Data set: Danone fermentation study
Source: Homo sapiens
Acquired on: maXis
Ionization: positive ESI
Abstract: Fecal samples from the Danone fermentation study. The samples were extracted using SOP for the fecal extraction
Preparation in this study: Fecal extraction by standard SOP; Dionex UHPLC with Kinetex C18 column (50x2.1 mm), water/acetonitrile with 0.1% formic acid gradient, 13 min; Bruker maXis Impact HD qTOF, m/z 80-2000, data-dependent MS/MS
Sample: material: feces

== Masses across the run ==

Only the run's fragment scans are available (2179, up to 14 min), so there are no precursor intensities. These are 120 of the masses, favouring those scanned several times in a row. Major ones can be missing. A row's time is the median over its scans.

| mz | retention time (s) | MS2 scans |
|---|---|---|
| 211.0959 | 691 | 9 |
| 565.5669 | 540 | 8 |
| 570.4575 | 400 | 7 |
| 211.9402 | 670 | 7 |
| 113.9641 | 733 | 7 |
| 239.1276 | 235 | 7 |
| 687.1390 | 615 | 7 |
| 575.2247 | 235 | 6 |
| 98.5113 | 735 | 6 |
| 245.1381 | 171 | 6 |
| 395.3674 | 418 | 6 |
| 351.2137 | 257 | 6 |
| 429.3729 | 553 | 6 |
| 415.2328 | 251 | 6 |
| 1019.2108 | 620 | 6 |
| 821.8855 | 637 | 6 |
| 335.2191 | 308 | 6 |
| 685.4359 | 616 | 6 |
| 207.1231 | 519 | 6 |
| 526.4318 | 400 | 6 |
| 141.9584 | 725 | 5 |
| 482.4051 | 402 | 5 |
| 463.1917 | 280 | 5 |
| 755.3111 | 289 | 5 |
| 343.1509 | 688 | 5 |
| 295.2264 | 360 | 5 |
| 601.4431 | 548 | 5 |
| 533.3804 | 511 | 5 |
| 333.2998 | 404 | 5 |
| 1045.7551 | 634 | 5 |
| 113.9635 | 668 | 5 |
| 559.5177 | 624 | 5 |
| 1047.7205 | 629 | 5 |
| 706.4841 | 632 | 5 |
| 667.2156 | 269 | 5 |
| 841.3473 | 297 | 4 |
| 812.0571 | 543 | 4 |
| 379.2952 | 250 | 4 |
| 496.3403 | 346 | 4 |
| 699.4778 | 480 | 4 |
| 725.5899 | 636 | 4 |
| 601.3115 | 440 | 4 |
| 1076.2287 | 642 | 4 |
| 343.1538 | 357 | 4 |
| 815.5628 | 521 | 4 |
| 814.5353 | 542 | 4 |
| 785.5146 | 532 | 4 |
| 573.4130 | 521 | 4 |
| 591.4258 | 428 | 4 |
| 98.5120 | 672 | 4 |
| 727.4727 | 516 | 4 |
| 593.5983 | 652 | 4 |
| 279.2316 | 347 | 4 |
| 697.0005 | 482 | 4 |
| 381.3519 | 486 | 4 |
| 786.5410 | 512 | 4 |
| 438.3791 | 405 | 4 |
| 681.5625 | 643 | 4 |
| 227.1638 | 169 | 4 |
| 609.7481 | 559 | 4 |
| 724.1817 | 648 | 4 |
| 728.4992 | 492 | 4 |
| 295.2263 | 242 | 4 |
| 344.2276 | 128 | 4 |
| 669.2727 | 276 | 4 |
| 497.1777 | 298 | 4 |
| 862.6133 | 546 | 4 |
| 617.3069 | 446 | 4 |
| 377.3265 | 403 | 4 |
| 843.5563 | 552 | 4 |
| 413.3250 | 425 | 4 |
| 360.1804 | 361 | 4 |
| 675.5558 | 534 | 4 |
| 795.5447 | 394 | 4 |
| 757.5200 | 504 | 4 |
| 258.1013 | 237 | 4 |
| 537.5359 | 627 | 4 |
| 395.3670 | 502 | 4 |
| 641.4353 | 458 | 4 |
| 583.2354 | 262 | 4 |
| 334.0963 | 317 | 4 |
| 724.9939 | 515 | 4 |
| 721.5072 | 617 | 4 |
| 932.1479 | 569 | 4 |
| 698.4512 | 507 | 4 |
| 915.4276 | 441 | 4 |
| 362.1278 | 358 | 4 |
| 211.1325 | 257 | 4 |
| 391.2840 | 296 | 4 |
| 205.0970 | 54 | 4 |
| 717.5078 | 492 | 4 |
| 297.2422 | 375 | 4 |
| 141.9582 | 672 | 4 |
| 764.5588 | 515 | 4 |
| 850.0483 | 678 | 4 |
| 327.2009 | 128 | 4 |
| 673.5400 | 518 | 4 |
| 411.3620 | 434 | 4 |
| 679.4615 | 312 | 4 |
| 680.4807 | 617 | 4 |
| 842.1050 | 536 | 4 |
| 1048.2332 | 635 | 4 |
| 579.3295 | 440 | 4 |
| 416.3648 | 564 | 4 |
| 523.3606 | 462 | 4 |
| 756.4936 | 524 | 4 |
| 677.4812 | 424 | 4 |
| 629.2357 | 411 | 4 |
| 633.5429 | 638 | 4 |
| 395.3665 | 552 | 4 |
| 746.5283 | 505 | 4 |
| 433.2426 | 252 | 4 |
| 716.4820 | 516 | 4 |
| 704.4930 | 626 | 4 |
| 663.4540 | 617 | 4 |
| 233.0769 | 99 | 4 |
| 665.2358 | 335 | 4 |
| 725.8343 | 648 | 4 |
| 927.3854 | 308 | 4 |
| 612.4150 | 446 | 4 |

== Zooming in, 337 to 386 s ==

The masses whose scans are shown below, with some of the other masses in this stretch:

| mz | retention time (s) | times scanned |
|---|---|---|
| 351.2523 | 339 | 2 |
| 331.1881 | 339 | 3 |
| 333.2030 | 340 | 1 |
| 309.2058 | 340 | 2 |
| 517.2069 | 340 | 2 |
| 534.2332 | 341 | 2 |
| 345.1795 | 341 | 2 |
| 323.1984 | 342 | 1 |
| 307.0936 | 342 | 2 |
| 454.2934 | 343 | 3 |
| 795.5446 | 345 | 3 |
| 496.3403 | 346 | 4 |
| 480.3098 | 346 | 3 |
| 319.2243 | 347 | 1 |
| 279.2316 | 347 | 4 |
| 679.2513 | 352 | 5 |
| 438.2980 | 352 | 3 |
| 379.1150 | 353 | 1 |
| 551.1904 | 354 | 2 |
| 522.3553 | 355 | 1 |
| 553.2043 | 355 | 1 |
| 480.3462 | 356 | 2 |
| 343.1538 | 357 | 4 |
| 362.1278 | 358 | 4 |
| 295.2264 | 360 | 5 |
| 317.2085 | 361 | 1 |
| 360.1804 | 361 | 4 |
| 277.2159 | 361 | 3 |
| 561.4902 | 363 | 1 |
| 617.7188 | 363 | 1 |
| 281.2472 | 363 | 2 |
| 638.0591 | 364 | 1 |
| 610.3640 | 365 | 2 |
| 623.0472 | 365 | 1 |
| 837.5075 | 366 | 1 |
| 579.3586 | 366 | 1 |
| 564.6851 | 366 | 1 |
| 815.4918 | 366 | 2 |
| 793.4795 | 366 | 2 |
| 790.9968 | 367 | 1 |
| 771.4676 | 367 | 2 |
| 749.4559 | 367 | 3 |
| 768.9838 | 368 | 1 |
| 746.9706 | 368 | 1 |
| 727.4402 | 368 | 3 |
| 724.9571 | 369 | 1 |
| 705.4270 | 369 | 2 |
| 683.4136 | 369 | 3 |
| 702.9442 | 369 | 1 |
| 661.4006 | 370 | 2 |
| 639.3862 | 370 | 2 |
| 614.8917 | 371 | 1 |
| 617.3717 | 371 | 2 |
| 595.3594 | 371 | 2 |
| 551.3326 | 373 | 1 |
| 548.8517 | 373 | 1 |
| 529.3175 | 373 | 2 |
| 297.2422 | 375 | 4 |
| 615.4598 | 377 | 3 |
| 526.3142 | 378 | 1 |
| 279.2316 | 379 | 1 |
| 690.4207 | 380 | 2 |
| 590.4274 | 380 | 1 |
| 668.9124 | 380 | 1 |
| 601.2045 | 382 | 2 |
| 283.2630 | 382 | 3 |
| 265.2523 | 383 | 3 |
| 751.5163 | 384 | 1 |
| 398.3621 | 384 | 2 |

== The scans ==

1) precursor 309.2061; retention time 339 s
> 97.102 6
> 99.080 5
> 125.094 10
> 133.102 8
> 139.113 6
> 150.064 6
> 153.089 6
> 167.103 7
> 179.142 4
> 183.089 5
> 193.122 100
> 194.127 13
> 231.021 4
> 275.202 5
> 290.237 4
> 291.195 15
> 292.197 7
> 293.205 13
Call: Likely the lipid FA 18:4;O2 (C18H28O4, [M+H]+). This scan alone may not settle the call.
Peaks: 97.102 = C7H13+ | 99.080 = C6H11O+ | 179.142 = C12H19O+ | 193.122 = C12H17O2+ | 291.195 = C18H27O3+

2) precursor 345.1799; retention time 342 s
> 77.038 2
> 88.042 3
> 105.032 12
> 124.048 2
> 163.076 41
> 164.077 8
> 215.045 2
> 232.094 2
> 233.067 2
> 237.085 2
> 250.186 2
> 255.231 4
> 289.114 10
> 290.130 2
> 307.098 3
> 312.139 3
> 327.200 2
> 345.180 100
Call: Ion C19H25N2O4+, likely [M+H]+ of C19H24N2O4; structure open. This scan alone may not settle the call.
Peaks: 77.038 = C6H5+ | 163.076 = C10H11O2+ | 215.045 = C11H7N2O3+ | 345.180 = C19H25N2O4+ (precursor)

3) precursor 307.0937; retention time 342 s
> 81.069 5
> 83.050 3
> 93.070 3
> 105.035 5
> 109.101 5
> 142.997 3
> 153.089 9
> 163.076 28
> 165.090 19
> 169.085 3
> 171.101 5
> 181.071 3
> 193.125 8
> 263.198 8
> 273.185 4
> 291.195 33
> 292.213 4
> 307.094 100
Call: Best ion formula, uncertain: C17H16NaO4+.

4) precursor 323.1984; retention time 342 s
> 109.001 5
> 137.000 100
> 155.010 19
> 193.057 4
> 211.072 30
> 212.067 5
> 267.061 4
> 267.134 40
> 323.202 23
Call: Likely butyl 3-dibutoxyphosphorylpropanoate, CCCCOC(=O)CCP(=O)(OCCCC)OCCCC (C15H31O5P, [M+H]+). Likely class: Organic phosphonic acids and derivatives.
Peaks: 137.000 = C3H6O4P+ | 155.010 = C3H8O5P+ | 211.072 = C7H16O5P+ | 267.134 = C11H24O5P+
Structure candidates for C15H31O5P [M+H]+, most likely first: 0.71 butyl 3-dibutoxyphosphorylpropanoate, CCCCOC(=O)CCP(=O)(OCCCC)OCCCC | 0.29 other

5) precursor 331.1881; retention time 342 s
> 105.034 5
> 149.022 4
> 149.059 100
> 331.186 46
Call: Appears at about the same time as scan 1, and the two masses fit one molecule, C18H28O4, as [M+H]+ there and [M+Na]+ here. So this ion is probably C18H28NaO4+.
Peaks: 105.034 = C7H5O+ | 149.059 = C9H9O2+ | 331.186 = C18H28NaO4+ (precursor)

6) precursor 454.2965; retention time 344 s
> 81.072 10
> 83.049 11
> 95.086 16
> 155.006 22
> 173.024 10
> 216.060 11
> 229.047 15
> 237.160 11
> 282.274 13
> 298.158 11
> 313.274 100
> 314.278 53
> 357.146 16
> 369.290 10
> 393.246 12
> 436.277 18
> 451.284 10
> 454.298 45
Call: Best ion formula, uncertain: C28H40NO4+. This scan alone may not settle the call.

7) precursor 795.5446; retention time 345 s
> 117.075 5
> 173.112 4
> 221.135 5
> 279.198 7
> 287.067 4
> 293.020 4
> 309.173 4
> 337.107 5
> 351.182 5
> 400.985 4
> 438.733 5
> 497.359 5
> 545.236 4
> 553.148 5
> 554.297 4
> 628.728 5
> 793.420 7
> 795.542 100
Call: Best ion formula, uncertain: C39H80NaO14+. Another ion of the same compound would help confirm this.

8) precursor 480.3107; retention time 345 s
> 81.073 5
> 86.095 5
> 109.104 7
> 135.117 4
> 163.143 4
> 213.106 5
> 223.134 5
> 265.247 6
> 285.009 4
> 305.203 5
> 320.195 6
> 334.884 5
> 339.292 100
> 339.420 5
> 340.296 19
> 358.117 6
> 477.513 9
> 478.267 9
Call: Best ion formula, uncertain: C30H42NO4+.
Peaks: 135.117 = C10H15+ | 339.292 = C24H37N+•

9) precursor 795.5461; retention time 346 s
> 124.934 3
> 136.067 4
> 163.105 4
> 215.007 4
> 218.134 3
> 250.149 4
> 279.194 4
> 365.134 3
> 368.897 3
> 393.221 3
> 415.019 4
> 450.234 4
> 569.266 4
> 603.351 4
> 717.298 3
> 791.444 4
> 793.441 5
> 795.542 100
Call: Best ion formula, uncertain: C39H80NaO14+. Another ion of the same compound would help confirm this.

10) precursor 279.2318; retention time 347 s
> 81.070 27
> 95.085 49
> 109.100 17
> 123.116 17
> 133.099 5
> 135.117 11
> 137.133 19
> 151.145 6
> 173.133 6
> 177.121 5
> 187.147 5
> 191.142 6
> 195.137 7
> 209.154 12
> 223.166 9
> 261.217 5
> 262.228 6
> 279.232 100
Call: Likely the lipid FA 18:3 (C18H30O2, [M+H]+).
Peaks: 81.070 = C6H9+ | 95.085 = C7H11+ | 109.100 = C8H13+ | 123.116 = C9H15+ | 135.117 = C10H15+ | 191.142 = C13H19O+ | 195.137 = C12H19O2+ | 262.228 = C18H30O+• | 279.232 = C18H31O2+ (precursor)

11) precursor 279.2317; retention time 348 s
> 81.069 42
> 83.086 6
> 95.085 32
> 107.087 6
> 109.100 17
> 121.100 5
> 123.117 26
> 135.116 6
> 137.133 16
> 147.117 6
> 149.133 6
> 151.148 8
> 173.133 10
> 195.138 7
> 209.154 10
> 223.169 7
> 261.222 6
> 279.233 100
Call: Likely the lipid FA 18:3 (C18H30O2, [M+H]+).
Peaks: 81.069 = C6H9+ | 83.086 = C6H11+ | 95.085 = C7H11+ | 109.100 = C8H13+ | 123.117 = C9H15+ | 135.116 = C10H15+ | 137.133 = C10H17+ | 149.133 = C11H17+ | 151.148 = C11H19+ | 209.154 = C13H21O2+ | 223.169 = C14H23O2+ | 279.233 = C18H31O2+ (precursor)

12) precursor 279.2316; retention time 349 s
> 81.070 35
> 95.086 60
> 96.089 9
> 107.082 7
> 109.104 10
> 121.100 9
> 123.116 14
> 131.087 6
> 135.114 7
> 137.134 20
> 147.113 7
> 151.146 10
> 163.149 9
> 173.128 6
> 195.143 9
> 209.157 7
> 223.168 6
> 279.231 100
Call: Composition C18H31O2+; not identified further. This scan alone may not settle the call.
Peaks: 81.070 = C6H9+ | 95.086 = C7H11+ | 121.100 = C9H13+ | 123.116 = C9H15+ | 223.168 = C14H23O2+ | 279.231 = C18H31O2+ (precursor)

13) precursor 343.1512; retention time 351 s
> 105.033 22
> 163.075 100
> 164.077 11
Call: No confident match or formula.

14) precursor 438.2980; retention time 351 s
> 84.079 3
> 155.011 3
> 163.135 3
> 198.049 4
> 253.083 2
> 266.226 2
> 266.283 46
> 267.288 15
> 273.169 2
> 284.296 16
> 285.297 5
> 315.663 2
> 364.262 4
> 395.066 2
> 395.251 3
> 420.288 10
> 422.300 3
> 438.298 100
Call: A weak lead: LPE O-16:1, C21H44NO6P, [M+H]+. This scan alone may not settle the call.
Peaks: 253.083 = C9H18O6P+ | 266.283 = C18H36N+ | 420.288 = C21H43NO5P+ | 438.298 = C21H45NO6P+ (precursor)

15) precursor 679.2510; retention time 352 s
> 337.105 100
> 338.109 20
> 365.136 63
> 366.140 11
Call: Tentative formulas, best first: C38H40NaO10+ 0.37.

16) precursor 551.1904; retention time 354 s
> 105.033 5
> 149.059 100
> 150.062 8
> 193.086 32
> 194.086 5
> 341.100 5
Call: Ion C30H31O10+, likely [M+H]+ of C30H30O10; structure open. This scan alone may not settle the call.
Peaks: 105.033 = C7H5O+ | 149.059 = C9H9O2+ | 341.100 = C19H17O6+
Structure candidates for C30H30O10 [M+H]+, most likely first: 0.14 O=C(OCCOCCOC(=O)c1ccccc1C(=O)OCCOCCOC(=O)c1ccccc1)c1ccccc1 (in silico) | 0.86 other

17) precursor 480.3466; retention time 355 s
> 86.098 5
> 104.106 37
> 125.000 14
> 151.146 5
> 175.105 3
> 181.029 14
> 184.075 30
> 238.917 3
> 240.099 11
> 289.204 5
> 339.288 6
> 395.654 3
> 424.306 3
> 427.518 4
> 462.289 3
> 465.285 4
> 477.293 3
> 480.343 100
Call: Best ion formula, uncertain: C24H51NO6P+. This scan alone may not settle the call.

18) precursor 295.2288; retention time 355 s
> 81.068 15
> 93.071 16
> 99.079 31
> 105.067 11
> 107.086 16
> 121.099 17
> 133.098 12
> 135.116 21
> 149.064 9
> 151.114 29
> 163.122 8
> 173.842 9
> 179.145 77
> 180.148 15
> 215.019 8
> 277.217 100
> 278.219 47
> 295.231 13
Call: Mass differences fit H2O to 277.217.

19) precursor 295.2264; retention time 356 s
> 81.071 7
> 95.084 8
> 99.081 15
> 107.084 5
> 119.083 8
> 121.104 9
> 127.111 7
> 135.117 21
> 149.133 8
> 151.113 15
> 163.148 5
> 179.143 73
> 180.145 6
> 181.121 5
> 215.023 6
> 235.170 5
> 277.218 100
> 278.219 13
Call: Composition C18H31O3+; not identified further. This scan alone may not settle the call.

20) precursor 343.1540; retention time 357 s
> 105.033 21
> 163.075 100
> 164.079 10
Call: [M+H]+ of C20H22O5; probably Di(propylene glycol) dibenzoate, CC(COCC(C)OC(=O)c1ccccc1)OC(=O)c1ccccc1 or a near isomer.
Peaks: 105.033 = C7H5O+ | 163.075 = C10H11O2+
Structure candidates for C20H22O5 [M+H]+, most likely first: 0.34 Di(propylene glycol) dibenzoate, CC(COCC(C)OC(=O)c1ccccc1)OC(=O)c1ccccc1 | 0.11 2-(2-benzoyloxypropoxy)propyl benzoate, CC(COC(=O)c1ccccc1)OCC(C)OC(=O)c1ccccc1 | 0.10 3-(3-benzoyloxypropoxy)propyl benzoate, O=C(OCCCOCCCOC(=O)c1ccccc1)c1ccccc1 | 0.09 2-(1-benzoyloxypropan-2-yloxy)propyl benzoate, CC(COC(=O)c1ccccc1)OC(C)COC(=O)c1ccccc1 | 0.36 other

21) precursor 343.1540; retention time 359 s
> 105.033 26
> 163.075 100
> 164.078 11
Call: [M+H]+ of C20H22O5; probably Di(propylene glycol) dibenzoate, CC(COCC(C)OC(=O)c1ccccc1)OC(=O)c1ccccc1 or a near isomer. Likely class: Benzene and substituted derivatives.
Peaks: 105.033 = C7H5O+ | 163.075 = C10H11O2+
Structure candidates for C20H22O5 [M+H]+, most likely first: 0.34 Di(propylene glycol) dibenzoate, CC(COCC(C)OC(=O)c1ccccc1)OC(=O)c1ccccc1 | 0.11 2-(2-benzoyloxypropoxy)propyl benzoate, CC(COC(=O)c1ccccc1)OCC(C)OC(=O)c1ccccc1 | 0.10 3-(3-benzoyloxypropoxy)propyl benzoate, O=C(OCCCOCCCOC(=O)c1ccccc1)c1ccccc1 | 0.09 2-(1-benzoyloxypropan-2-yloxy)propyl benzoate, CC(COC(=O)c1ccccc1)OC(C)COC(=O)c1ccccc1 | 0.36 other

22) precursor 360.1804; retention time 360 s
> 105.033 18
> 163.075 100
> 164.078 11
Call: Elutes with scan 20, and together they fit one molecule, C20H22O5, as [M+H]+ there and [M+NH4]+ here. Tentatively Di(propylene glycol) dibenzoate, CC(COCC(C)OC(=O)c1ccccc1)OC(=O)c1ccccc1 (C20H22O5, [M+NH4]+). Likely class: Benzene and substituted derivatives.
Peaks: 105.033 = C7H5O+ | 163.075 = C10H11O2+
Structure candidates for C20H22O5 [M+NH4]+, most likely first: 0.51 Di(propylene glycol) dibenzoate, CC(COCC(C)OC(=O)c1ccccc1)OC(=O)c1ccccc1 | 0.14 2-(2-benzoyloxypropoxy)propyl benzoate, CC(COC(=O)c1ccccc1)OCC(C)OC(=O)c1ccccc1 | 0.06 2-(1-benzoyloxypropan-2-yloxy)propyl benzoate, CC(COC(=O)c1ccccc1)OC(C)COC(=O)c1ccccc1 | 0.04 3-(3-benzoyloxypropoxy)propyl benzoate, O=C(OCCCOCCCOC(=O)c1ccccc1)c1ccccc1 | 0.25 other

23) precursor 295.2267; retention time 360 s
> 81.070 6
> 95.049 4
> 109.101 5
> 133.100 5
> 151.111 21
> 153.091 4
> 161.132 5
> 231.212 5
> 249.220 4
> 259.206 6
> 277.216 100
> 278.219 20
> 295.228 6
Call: Likely the lipid FA 18:3;O (C18H30O3, [M+H]+).
Peaks: 81.070 = C6H9+ | 95.049 = C6H7O+ | 109.101 = C8H13+ | 133.100 = C10H13+ | 151.111 = C10H15O+ | 153.091 = C9H13O2+ | 161.132 = C12H17+ | 249.220 = C17H29O+ | 259.206 = C18H27O+ | 277.216 = C18H29O2+ | 295.228 = C18H31O3+ (precursor)

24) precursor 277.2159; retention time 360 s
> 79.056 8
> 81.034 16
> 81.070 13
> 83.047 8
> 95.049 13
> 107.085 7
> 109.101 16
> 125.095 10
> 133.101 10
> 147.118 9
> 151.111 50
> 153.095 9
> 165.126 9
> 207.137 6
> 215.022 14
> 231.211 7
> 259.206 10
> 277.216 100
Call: Elutes with scan 23, and together they fit one molecule, C18H30O3, as [M+H]+ there and [M+H-H2O]+ here. Going by this scan only: A weak lead: FA 18:4, C18H28O2, [M+H]+. This scan alone may not settle the call.
Peaks: 81.034 = C5H5O+ | 81.070 = C6H9+ | 95.049 = C6H7O+ | 107.085 = C8H11+ | 109.101 = C8H13+ | 133.101 = C10H13+ | 151.111 = C10H15O+ | 207.137 = C13H19O2+ | 231.211 = C17H27+ | 259.206 = C18H27O+ | 277.216 = C18H29O2+ (precursor)

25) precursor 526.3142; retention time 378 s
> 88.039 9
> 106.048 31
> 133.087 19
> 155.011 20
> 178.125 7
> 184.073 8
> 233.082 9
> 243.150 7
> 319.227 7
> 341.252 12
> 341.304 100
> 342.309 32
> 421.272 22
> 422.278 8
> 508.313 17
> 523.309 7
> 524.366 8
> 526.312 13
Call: Composition C24H49NO9P+; not identified further.

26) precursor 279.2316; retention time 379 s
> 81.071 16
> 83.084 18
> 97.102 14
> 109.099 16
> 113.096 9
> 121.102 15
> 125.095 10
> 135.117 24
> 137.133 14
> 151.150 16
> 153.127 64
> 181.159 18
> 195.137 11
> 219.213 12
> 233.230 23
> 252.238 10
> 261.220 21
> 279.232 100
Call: Composition C18H31O2+; not identified further.

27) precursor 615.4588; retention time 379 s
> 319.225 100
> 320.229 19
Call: Best ion formula, uncertain: C36H64NaO6+. This scan alone may not settle the call.
Peaks: 319.225 = C18H32NaO3+

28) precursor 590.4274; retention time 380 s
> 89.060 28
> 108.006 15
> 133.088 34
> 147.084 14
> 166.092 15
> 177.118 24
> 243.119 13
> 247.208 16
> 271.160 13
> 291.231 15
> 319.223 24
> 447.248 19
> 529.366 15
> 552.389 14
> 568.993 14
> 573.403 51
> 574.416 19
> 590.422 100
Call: Best ion formula, uncertain: C31H60NO9+. This scan alone may not settle the call.

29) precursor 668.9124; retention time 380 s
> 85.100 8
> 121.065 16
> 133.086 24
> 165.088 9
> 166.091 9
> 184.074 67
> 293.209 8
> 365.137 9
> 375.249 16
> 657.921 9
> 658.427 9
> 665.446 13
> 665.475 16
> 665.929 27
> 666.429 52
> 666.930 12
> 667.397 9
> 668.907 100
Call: Small ions: 133.086 C6H13O3+, 121.065 C8H9O+. Commonly read as 133.086 (polyethylene glycol unit), though other structures fit.

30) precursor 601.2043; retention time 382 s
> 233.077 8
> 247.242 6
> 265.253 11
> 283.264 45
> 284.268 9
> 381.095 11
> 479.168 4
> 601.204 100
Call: Best ion formula, uncertain: C32H34NaO10+. This scan alone may not settle the call.

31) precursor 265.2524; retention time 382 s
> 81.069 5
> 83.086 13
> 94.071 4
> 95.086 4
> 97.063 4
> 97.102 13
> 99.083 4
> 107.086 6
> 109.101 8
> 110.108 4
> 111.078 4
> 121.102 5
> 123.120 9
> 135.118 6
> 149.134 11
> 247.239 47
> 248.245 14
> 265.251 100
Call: Composition C18H33O+; not identified further.

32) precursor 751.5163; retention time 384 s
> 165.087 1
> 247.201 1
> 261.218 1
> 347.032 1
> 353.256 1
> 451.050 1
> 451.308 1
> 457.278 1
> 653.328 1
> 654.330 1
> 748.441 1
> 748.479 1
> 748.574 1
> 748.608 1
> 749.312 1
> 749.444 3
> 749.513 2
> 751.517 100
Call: Best ion formula, uncertain: C37H76NaO13+. Another ion of the same compound would help confirm this.

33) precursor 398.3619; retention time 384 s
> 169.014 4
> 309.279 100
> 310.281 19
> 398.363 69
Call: Composition C24H48NO3+; not identified further. This scan alone may not settle the call.
Peaks: 309.279 = C20H37O2+ | 398.363 = C24H48NO3+ (precursor)

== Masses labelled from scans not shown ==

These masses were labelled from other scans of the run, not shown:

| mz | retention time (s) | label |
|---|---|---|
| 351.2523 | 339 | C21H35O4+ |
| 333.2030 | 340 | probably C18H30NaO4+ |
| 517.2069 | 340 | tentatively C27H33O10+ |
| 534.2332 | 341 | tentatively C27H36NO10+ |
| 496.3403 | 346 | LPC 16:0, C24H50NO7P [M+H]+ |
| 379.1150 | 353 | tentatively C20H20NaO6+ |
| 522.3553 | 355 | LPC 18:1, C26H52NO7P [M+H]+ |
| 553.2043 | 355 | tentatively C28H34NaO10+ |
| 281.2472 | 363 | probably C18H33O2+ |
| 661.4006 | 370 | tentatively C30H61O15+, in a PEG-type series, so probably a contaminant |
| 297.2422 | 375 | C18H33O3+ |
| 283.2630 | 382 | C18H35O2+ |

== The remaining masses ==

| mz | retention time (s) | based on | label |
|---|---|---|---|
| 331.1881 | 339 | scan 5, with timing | probably [M+Na]+ of the molecule that gives 309.2058 (likely FA 18:4;O2) |
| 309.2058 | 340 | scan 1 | likely FA 18:4;O2, C18H28O4 [M+H]+ |
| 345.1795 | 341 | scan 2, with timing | probably C19H24N2O4 [M+H]+, though it may just be [M+Na]+ of the molecule that gives 323.1984 (likely butyl 3-dibutoxyphosphorylpropanoate), usually a lab contaminant |
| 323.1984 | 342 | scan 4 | likely butyl 3-dibutoxyphosphorylpropanoate, C15H31O5P [M+H]+, usually a lab contaminant |
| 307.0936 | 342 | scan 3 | tentatively C17H16NaO4+ |
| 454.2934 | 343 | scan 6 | tentatively C28H40NO4+ |
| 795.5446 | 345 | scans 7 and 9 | tentatively C39H80NaO14+ |
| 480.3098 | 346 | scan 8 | tentatively C30H42NO4+ |
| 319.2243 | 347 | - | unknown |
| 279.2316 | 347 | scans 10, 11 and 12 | likely FA 18:3, C18H30O2 [M+H]+ |
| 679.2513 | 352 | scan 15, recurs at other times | unknown (perhaps background, or a peak's tail) |
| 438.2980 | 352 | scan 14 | tentatively LPE O-16:1, C21H44NO6P [M+H]+ |
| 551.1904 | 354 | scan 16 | probably C30H30O10 [M+H]+ |
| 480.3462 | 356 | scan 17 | tentatively C24H51NO6P+ |
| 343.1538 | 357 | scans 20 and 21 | likely Di(propylene glycol) dibenzoate or an isomer, C20H22O5 [M+H]+, usually a lab contaminant |
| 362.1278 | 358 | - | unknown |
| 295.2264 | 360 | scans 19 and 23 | likely FA 18:3;O, C18H30O3 [M+H]+ |
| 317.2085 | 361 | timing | probably [M+Na]+ of the molecule that gives 295.2264 (likely FA 18:3;O) |
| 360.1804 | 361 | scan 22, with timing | probably [M+NH4]+ of the molecule that gives 343.1538 (likely Di(propylene glycol) dibenzoate or an isomer), usually a lab contaminant |
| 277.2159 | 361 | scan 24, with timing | tentatively FA 18:4, C18H28O2 [M+H]+, though it may just be [M+H-H2O]+ of the molecule that gives 295.2264 (likely FA 18:3;O) |
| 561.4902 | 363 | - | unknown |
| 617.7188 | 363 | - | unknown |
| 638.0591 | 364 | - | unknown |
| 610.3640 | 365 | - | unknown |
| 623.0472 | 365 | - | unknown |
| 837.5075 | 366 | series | likely a PEG-type polymer or detergent, one of a series 44.026 Da apart in neutral mass |
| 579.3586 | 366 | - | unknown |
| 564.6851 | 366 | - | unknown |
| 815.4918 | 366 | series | likely a PEG-type polymer or detergent, one of a series 44.026 Da apart in neutral mass |
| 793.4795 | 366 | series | likely a PEG-type polymer or detergent, one of a series 44.026 Da apart in neutral mass |
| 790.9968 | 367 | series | likely a PEG-type polymer or detergent, one of a series 44.026 Da apart in neutral mass |
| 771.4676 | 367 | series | likely a PEG-type polymer or detergent, one of a series 44.026 Da apart in neutral mass |
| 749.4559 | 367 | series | likely a PEG-type polymer or detergent, one of a series 44.026 Da apart in neutral mass |
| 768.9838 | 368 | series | likely a PEG-type polymer or detergent, one of a series 44.026 Da apart in neutral mass |
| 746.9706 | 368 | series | likely a PEG-type polymer or detergent, one of a series 44.026 Da apart in neutral mass |
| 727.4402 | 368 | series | likely a PEG-type polymer or detergent, one of a series 44.026 Da apart in neutral mass |
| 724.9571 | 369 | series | likely a PEG-type polymer or detergent, one of a series 44.026 Da apart in neutral mass |
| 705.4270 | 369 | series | likely a PEG-type polymer or detergent, one of a series 44.026 Da apart in neutral mass |
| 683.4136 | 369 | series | likely a PEG-type polymer or detergent, one of a series 44.026 Da apart in neutral mass |
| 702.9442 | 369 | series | likely a PEG-type polymer or detergent, one of a series 44.026 Da apart in neutral mass |
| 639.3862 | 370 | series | likely a PEG-type polymer or detergent, one of a series 44.026 Da apart in neutral mass |
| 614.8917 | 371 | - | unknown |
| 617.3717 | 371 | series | likely a PEG-type polymer or detergent, one of a series 44.026 Da apart in neutral mass |
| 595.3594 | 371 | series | likely a PEG-type polymer or detergent, one of a series 44.026 Da apart in neutral mass |
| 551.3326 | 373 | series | likely a PEG-type polymer or detergent, one of a series 44.026 Da apart in neutral mass |
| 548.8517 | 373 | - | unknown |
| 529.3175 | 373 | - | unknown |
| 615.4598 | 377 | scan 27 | tentatively C36H64NaO6+ |
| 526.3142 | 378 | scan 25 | probably C24H49NO9P+ |
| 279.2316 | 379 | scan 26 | probably C18H31O2+ |
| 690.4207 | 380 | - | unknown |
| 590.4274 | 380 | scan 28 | tentatively C31H60NO9+ |
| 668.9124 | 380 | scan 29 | unknown |
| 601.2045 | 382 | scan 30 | tentatively C32H34NaO10+ |
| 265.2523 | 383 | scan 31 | probably C18H33O+ |
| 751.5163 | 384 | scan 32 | tentatively C37H76NaO13+ |
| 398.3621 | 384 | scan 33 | probably C24H48NO3+ |

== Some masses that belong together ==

- At 340 s, 2 masses probably come from one molecule, likely FA 18:4;O2 (C18H28O4): 309.2058 [M+H]+ and 331.1881 [M+Na]+.
- At 357 s, 2 masses probably come from one molecule, likely Di(propylene glycol) dibenzoate or an isomer (C20H22O5), usually a lab contaminant: 343.1538 [M+H]+ and 360.1804 [M+NH4]+.
- At 360 s, 2 masses probably come from one molecule, likely FA 18:3;O (C18H30O3): 295.2264 [M+H]+ and 317.2085 [M+Na]+.